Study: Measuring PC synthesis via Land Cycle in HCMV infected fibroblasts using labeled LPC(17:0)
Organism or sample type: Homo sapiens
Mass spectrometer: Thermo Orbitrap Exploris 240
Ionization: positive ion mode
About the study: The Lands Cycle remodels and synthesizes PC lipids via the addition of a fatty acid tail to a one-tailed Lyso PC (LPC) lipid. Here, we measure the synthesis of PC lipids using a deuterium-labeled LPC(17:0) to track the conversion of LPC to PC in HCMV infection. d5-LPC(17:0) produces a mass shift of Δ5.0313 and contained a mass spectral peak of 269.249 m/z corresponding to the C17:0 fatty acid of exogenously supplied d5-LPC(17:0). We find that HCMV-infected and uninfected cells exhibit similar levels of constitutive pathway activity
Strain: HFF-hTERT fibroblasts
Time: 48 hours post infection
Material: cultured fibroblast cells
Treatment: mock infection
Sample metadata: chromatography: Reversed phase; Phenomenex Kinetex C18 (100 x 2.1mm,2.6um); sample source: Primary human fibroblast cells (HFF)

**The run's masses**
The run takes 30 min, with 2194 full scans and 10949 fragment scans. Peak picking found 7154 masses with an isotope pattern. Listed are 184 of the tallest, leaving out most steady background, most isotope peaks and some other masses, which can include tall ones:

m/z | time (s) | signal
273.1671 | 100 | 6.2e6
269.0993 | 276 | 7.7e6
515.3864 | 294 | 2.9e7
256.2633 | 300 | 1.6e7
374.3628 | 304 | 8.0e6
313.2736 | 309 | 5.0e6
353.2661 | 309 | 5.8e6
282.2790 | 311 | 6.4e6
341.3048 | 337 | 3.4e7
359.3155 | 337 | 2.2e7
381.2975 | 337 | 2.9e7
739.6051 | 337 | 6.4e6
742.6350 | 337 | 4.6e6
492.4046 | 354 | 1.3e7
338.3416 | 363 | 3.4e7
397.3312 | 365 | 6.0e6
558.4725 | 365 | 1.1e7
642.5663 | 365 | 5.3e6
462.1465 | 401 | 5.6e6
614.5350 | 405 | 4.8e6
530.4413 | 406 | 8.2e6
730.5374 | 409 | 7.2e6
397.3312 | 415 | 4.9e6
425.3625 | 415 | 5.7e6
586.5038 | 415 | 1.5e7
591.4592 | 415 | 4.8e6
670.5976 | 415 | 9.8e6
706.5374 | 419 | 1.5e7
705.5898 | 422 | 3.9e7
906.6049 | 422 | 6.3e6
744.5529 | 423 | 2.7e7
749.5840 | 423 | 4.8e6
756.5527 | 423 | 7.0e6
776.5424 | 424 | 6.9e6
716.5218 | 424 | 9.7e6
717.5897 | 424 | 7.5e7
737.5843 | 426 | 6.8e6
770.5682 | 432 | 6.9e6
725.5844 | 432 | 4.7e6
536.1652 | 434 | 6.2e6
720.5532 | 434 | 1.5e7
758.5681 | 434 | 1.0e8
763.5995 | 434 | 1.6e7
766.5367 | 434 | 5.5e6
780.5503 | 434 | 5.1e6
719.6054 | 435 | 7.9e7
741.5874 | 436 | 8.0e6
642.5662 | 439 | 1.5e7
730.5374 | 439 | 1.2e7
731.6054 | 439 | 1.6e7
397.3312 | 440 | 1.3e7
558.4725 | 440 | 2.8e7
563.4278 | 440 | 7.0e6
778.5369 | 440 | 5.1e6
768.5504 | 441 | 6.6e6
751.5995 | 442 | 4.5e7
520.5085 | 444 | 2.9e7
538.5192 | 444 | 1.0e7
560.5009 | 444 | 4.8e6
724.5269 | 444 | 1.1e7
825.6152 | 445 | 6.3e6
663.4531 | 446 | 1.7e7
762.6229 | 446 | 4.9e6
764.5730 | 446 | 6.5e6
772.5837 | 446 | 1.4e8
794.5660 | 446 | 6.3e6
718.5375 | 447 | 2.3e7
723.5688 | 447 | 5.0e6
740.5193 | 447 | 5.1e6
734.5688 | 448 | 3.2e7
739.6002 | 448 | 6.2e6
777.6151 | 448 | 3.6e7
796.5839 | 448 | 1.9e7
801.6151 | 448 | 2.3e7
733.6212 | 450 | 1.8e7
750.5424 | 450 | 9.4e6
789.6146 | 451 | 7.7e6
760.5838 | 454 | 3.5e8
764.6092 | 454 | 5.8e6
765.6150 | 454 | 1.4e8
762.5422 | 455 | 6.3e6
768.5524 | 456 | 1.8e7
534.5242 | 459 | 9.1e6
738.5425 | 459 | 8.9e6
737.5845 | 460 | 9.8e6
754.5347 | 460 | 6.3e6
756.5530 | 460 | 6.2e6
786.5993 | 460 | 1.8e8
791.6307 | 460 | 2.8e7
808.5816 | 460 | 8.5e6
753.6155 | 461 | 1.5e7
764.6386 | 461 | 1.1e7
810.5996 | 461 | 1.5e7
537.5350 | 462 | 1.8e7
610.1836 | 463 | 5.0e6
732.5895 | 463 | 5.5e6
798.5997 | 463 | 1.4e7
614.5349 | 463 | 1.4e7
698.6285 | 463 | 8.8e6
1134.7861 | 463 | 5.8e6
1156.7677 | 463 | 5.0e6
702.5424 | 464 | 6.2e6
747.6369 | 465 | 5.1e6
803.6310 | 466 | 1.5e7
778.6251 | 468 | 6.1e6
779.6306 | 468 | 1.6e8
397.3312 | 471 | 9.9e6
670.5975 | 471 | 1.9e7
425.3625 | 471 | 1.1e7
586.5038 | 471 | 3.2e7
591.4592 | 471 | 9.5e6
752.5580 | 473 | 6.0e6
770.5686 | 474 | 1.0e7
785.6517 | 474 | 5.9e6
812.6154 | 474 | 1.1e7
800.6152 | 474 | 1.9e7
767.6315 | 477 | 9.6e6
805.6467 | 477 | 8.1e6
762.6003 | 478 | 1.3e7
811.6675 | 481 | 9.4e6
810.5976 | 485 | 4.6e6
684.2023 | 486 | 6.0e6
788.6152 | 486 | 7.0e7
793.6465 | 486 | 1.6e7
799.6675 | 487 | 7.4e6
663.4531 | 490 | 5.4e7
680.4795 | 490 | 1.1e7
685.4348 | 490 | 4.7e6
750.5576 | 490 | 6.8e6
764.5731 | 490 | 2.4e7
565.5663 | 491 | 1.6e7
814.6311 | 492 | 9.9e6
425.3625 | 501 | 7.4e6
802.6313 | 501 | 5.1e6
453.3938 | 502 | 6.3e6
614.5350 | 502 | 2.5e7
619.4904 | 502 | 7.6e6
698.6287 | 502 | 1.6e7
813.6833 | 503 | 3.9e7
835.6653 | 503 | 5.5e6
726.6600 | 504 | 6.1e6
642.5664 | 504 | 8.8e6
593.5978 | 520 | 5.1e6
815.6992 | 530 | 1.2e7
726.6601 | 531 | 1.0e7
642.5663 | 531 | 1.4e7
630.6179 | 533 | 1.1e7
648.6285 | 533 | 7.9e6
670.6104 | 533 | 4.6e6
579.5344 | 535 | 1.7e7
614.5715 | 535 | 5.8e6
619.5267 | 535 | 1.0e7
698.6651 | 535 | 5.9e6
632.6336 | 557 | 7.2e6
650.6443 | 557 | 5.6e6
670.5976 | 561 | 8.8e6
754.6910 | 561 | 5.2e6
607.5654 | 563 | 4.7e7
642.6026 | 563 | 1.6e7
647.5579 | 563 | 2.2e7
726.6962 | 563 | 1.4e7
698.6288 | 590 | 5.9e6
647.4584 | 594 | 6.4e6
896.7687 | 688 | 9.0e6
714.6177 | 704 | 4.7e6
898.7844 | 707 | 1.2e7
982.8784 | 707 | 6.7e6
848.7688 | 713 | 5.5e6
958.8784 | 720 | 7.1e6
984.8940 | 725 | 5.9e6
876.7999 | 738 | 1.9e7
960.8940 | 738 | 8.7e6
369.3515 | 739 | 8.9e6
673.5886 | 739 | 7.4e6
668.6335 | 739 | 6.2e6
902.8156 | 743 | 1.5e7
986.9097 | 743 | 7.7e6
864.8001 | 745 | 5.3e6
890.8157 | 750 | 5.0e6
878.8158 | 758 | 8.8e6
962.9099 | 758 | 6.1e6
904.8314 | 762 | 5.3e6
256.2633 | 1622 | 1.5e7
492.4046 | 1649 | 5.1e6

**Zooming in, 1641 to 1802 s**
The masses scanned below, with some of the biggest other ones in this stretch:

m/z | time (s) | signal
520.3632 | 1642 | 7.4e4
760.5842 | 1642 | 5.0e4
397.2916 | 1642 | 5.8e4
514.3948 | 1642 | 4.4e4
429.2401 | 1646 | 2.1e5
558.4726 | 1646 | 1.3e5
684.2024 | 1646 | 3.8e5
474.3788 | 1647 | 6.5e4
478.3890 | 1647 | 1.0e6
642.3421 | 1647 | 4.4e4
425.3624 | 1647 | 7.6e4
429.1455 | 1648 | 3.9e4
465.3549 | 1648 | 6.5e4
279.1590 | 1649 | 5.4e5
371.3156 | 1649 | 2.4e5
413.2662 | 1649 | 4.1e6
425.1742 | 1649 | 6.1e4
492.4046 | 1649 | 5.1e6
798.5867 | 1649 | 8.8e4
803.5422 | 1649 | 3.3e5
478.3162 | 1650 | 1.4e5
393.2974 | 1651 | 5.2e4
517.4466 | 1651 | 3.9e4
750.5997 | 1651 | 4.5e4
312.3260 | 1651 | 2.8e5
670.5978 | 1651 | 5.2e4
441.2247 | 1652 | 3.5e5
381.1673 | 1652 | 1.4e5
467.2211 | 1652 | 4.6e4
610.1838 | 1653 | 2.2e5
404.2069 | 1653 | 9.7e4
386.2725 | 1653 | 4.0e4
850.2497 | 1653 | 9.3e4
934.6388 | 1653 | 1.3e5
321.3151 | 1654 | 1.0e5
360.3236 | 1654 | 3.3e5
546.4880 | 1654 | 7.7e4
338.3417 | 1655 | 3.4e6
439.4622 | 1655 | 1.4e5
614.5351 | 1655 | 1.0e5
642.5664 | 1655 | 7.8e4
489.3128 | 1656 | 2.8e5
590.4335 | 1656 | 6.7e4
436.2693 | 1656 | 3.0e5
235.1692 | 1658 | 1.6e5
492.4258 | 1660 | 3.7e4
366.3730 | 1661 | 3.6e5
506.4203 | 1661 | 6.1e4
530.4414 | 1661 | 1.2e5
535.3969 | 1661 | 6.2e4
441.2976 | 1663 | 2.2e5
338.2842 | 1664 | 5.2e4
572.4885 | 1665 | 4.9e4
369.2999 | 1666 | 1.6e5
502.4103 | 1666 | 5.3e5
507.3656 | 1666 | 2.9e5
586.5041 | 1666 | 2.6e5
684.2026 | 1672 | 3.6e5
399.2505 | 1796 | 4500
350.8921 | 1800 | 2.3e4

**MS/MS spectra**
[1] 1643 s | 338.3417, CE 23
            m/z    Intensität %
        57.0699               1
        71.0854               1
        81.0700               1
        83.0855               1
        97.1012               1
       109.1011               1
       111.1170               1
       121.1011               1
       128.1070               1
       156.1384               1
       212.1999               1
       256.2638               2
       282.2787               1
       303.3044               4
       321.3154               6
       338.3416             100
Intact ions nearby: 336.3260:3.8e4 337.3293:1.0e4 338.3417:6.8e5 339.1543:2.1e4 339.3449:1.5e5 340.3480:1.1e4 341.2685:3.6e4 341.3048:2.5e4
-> [M+H]+ of C22H43NO. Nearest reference: FA 22:1 amide; the fit is partial. The chain is known only by its carbons and double bonds. Belongs to fatty acid amide.
Peak formulas, by exact mass:
  m/z 57.0699 C4H9+
  m/z 71.0854 C5H11+
  m/z 81.0700 C6H9+
  m/z 83.0855 C6H11+
  m/z 97.1012 C7H13+
  m/z 109.1011 C8H13+
  m/z 111.1170 C8H15+
  m/z 121.1011 C9H13+
  m/z 256.2638 C16H34NO+ loss of C6H10
  m/z 303.3044 C22H39+ loss of H2O + NH3
  m/z 321.3154 C22H41O+ loss of NH3
  m/z 338.3416 C22H44NO+ precursor

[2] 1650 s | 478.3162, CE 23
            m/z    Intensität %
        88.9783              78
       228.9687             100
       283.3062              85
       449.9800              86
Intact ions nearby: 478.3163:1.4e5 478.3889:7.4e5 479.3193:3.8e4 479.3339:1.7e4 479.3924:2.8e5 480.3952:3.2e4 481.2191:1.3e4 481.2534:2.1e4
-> Best ion formula, uncertain: C27H44NO6+. This scan alone may not settle the call. Much of the strong signal is not assigned to this ion. The spectrum may be mixed.

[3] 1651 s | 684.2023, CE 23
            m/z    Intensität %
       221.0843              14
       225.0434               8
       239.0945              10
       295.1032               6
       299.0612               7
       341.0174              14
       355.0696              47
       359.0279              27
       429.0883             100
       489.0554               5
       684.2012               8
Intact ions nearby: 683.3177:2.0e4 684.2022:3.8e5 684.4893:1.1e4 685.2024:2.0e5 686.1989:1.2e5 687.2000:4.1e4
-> Likely siloxane background ion.

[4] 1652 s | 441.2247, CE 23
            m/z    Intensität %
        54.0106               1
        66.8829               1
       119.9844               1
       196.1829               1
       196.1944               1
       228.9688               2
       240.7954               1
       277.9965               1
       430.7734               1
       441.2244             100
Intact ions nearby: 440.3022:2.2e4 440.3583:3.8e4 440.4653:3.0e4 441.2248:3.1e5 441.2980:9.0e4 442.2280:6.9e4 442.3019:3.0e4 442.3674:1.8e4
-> Best ion formula, uncertain: C24H34NaO6+. Another ion of the same compound would help confirm this.

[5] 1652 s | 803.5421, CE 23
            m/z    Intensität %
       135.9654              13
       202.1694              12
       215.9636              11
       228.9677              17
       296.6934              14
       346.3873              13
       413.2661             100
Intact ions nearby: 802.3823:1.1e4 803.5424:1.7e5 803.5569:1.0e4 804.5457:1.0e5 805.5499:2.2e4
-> Best ion formula, uncertain: C48H76NaO8+.
Peak formulas, by exact mass:
  m/z 413.2661 C24H38NaO4+

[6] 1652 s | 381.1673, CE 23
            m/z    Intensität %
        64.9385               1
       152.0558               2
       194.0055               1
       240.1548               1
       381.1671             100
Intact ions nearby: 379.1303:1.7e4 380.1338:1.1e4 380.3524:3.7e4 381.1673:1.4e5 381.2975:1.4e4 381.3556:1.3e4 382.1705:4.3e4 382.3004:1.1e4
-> Best ion formula, uncertain: C21H26NaO5+. Another ion of the same compound would help confirm this.

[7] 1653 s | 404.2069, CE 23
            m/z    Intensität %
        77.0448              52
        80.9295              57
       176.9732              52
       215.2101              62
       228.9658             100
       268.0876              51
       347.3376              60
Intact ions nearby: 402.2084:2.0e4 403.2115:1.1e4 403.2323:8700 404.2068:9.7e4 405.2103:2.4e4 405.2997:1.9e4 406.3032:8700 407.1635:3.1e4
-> Best ion formula, uncertain: C22H30NO6+. This scan alone may not settle the call. Much of the strong signal is not assigned to this ion.

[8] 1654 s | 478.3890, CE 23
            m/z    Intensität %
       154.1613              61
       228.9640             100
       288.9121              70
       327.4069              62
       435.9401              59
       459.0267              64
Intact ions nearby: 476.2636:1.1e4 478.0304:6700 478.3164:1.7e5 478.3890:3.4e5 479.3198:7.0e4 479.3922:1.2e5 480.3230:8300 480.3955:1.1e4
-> Best ion formula, uncertain: C29H52NO4+. Much of the strong signal is not assigned to this ion.

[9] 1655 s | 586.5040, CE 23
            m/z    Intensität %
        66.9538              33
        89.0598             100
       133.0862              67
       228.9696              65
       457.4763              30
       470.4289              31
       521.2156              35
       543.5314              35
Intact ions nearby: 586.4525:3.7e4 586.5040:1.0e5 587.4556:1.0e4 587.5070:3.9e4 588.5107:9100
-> Best ion formula, uncertain: C34H68NO6+.

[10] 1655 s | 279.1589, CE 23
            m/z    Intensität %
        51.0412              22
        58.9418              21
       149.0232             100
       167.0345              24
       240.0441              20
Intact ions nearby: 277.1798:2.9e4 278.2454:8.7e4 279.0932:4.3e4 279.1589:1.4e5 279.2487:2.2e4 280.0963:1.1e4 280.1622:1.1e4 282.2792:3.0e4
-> C16H23O4+; most likely C16H22O4 as [M+H]+. No structure assigned. Likely class: Benzene and substituted derivatives.
Peak formulas, by exact mass:
  m/z 149.0232 C8H5O3+
  m/z 167.0345 C8H7O4+

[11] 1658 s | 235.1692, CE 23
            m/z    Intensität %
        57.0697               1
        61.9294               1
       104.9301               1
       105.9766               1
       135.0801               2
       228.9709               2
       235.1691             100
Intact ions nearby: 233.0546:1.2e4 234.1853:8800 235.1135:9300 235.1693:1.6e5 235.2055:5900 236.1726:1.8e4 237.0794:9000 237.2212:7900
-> Best ion formula, uncertain: C15H23O2+.

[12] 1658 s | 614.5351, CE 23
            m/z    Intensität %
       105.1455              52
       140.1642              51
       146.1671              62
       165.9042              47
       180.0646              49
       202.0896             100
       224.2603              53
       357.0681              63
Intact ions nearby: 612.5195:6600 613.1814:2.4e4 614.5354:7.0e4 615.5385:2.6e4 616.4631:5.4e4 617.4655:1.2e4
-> Best ion formula, uncertain: C36H72NO6+. This scan alone may not settle the call. Much of the strong signal is not assigned to this ion.

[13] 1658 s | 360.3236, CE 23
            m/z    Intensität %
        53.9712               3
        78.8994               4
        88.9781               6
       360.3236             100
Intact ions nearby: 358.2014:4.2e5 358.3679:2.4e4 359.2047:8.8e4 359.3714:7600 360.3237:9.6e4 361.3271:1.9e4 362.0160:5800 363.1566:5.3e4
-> This mass peaks at the same time as that of scan 1, and together they fit one molecule, C22H43NO, as [M+H]+ there and [M+Na]+ here. That would make the ion C22H43NNaO+.

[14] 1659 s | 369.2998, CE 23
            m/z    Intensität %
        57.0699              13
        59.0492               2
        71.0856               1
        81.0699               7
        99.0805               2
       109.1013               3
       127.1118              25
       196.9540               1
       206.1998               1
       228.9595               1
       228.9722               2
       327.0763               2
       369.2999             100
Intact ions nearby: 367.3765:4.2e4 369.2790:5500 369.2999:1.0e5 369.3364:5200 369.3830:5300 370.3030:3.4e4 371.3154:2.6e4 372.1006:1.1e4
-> Best ion formula, uncertain: C22H41O4+.
Peak formulas, by exact mass:
  m/z 57.0699 C4H9+
  m/z 59.0492 C3H7O+
  m/z 71.0856 C5H11+
  m/z 81.0699 C6H9+
  m/z 99.0805 C6H11O+
  m/z 109.1013 C8H13+
  m/z 127.1118 C8H15O+
  m/z 369.2999 C22H41O4+ precursor

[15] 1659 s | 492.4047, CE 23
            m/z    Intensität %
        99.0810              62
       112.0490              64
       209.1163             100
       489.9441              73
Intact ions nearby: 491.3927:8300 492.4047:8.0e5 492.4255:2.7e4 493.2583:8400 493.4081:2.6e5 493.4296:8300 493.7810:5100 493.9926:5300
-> Best ion formula, uncertain: C30H54NO4+.
Candidates for C30H50O4 [M+NH4]+, with the chance of each:
  CCCCCCCCCCCCc1cccc(OC(=O)CCC(C)C)c1OC(=O)CCC(C)C, p=10%
  not listed, p=90%
Peak formulas, by exact mass:
  m/z 99.0810 C6H11O+
  m/z 209.1163 C12H17O3+

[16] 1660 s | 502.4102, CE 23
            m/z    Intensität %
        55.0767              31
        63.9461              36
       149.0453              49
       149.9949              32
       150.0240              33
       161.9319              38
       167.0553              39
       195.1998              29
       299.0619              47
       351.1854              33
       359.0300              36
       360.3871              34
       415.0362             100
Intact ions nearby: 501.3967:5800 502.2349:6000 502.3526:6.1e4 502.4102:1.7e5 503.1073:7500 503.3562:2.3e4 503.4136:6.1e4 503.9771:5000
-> Likely siloxane background ion. This scan alone may not settle the call.

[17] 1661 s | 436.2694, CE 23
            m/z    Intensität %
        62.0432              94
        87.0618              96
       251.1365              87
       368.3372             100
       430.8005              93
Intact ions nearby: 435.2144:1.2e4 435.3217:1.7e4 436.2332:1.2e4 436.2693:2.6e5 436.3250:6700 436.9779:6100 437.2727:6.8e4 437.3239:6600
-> Best ion formula, uncertain: C24H38NO6+. This scan alone may not settle the call. Much of the strong signal is not assigned to this ion.

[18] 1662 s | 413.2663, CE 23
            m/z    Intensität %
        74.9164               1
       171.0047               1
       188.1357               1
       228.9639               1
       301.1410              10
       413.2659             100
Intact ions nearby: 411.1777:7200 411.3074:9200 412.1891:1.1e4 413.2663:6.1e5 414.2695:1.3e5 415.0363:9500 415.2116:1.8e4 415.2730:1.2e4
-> [M+Na]+ of C24H38O4; a weak lead is Diisooctyl phthalate, CC(C)CCCCCOC(=O)c1ccccc1C(=O)OCCCCCC(C)C or something close to it. Likely class: Benzene and substituted derivatives.
Peak formulas, by exact mass:
  m/z 301.1410 C16H22NaO4+
  m/z 413.2659 C24H38NaO4+ precursor

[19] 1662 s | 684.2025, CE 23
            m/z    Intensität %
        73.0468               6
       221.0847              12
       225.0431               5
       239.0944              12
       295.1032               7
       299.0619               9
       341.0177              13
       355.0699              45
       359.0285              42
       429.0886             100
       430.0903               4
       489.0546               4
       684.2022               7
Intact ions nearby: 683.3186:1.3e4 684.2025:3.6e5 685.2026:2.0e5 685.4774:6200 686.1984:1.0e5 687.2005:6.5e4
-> Likely siloxane background ion.

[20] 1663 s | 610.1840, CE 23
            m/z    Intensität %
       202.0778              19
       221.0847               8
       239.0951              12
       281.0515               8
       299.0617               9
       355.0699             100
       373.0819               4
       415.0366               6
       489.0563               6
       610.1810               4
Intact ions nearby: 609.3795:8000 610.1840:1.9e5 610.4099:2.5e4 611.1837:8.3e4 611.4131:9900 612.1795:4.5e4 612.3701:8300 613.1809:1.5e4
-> Likely siloxane background ion.

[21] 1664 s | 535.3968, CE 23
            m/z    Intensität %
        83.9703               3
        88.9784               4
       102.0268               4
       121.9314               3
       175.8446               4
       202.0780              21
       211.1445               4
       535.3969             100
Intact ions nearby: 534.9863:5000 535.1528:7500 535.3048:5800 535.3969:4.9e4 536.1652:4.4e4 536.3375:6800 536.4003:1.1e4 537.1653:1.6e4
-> Ranked ion formulas (unconfirmed): C26H56N4O5P+ 0.25.

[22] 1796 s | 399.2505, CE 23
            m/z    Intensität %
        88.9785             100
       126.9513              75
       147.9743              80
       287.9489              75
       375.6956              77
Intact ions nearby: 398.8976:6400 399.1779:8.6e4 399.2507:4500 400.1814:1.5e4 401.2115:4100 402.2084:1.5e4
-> Tentatively Tri(butoxyethyl)phosphate, CCCCOCCOP(=O)(OCCOCCCC)OCCOCCCC (C18H39O7P, [M+H]+). The spectrum may be mixed.

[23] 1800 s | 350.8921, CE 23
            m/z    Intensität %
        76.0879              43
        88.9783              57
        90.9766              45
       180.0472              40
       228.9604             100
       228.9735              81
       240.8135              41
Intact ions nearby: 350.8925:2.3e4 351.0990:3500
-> Likely inorganic or metal-containing ion. This scan alone may not settle the call.

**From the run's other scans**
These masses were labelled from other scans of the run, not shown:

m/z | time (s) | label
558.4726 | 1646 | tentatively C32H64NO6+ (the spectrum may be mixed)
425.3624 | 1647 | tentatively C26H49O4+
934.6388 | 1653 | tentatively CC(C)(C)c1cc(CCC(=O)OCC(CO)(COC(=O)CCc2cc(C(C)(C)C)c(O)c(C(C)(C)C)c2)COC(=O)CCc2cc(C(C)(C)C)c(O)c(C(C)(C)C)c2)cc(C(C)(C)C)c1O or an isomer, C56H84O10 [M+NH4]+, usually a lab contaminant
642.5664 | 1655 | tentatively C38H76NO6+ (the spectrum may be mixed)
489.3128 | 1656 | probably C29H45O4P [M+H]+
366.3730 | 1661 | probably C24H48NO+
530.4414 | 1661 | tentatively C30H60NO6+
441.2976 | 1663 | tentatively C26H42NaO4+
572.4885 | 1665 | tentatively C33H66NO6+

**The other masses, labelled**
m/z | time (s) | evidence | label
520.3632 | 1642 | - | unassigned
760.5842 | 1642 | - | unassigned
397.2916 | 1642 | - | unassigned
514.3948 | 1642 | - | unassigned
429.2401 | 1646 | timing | probably [M+K]+ of the molecule that gives 413.2662 (tentatively Diisooctyl phthalate or an isomer), usually a lab contaminant
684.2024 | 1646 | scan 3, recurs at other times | probably a siloxane background ion (perhaps background, or a peak's tail)
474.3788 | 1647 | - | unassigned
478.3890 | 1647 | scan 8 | tentatively C29H52NO4+ (the spectrum may be mixed)
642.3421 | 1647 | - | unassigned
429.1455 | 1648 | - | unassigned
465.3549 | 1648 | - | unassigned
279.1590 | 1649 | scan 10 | probably C16H22O4 [M+H]+
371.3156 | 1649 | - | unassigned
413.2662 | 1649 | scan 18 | tentatively Diisooctyl phthalate or an isomer, C24H38O4 [M+Na]+, usually a lab contaminant
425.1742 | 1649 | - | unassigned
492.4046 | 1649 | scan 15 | tentatively C30H54NO4+
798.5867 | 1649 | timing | probably [2M+NH4]+ of the molecule that gives 413.2662 (tentatively Diisooctyl phthalate or an isomer), usually a lab contaminant
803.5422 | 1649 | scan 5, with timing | probably [2M+Na]+ of the molecule that gives 413.2662 (tentatively Diisooctyl phthalate or an isomer), usually a lab contaminant
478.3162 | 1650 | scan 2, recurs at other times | tentatively C27H44NO6+ (the spectrum may be mixed) (perhaps background, or a peak's tail)
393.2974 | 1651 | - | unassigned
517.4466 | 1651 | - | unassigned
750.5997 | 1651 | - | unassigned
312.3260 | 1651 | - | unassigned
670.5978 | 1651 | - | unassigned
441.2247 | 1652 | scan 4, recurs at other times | tentatively C24H34NaO6+ (perhaps background, or a peak's tail)
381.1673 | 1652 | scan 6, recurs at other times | tentatively C21H26NaO5+ (perhaps background, or a peak's tail)
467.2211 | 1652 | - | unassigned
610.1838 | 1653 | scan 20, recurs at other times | probably a siloxane background ion (perhaps background, or a peak's tail)
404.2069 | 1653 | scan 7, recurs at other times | tentatively C22H30NO6+ (the spectrum may be mixed) (perhaps background, or a peak's tail)
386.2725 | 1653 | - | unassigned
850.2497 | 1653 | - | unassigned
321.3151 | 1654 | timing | probably [M+H-NH3]+ of the molecule that gives 338.3417 (tentatively FA 22:1 amide or an isomer), usually a lab contaminant
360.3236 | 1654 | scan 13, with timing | probably [M+Na]+ of the molecule that gives 338.3417 (tentatively FA 22:1 amide or an isomer), usually a lab contaminant
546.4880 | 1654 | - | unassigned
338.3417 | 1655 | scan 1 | tentatively FA 22:1 amide or an isomer, C22H43NO [M+H]+, usually a lab contaminant
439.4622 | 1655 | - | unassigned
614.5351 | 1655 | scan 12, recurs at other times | tentatively C36H72NO6+ (the spectrum may be mixed) (perhaps background, or a peak's tail)
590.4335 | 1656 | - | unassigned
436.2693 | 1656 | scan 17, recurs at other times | tentatively C24H38NO6+ (the spectrum may be mixed) (perhaps background, or a peak's tail)
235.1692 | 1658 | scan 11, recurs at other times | tentatively C15H23O2+ (perhaps background, or a peak's tail)
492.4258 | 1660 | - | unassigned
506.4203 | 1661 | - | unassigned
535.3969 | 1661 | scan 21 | unassigned
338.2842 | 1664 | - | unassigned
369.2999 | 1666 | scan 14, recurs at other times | tentatively C22H41O4+ (perhaps background, or a peak's tail)
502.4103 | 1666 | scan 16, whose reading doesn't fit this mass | unassigned
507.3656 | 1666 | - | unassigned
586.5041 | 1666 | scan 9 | tentatively C34H68NO6+
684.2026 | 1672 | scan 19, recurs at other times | probably a siloxane background ion (perhaps background, or a peak's tail)
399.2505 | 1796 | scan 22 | tentatively Tri(butoxyethyl)phosphate, C18H39O7P [M+H]+ (the spectrum may be mixed), usually a lab contaminant
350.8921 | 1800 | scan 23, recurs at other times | probably an inorganic or metal-containing ion (perhaps background, or a peak's tail)

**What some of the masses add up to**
- At 1649 s, 4 masses probably come from one molecule, tentatively Diisooctyl phthalate or an isomer (C24H38O4), usually a lab contaminant: 413.2662 [M+Na]+, 429.2401 [M+K]+, 803.5422 [2M+Na]+ and 798.5867 [2M+NH4]+.
- At 1655 s, 3 masses probably come from one molecule, tentatively FA 22:1 amide or an isomer (C22H43NO), usually a lab contaminant: 338.3417 [M+H]+, 360.3236 [M+Na]+ and 321.3151 [M+H-NH3]+.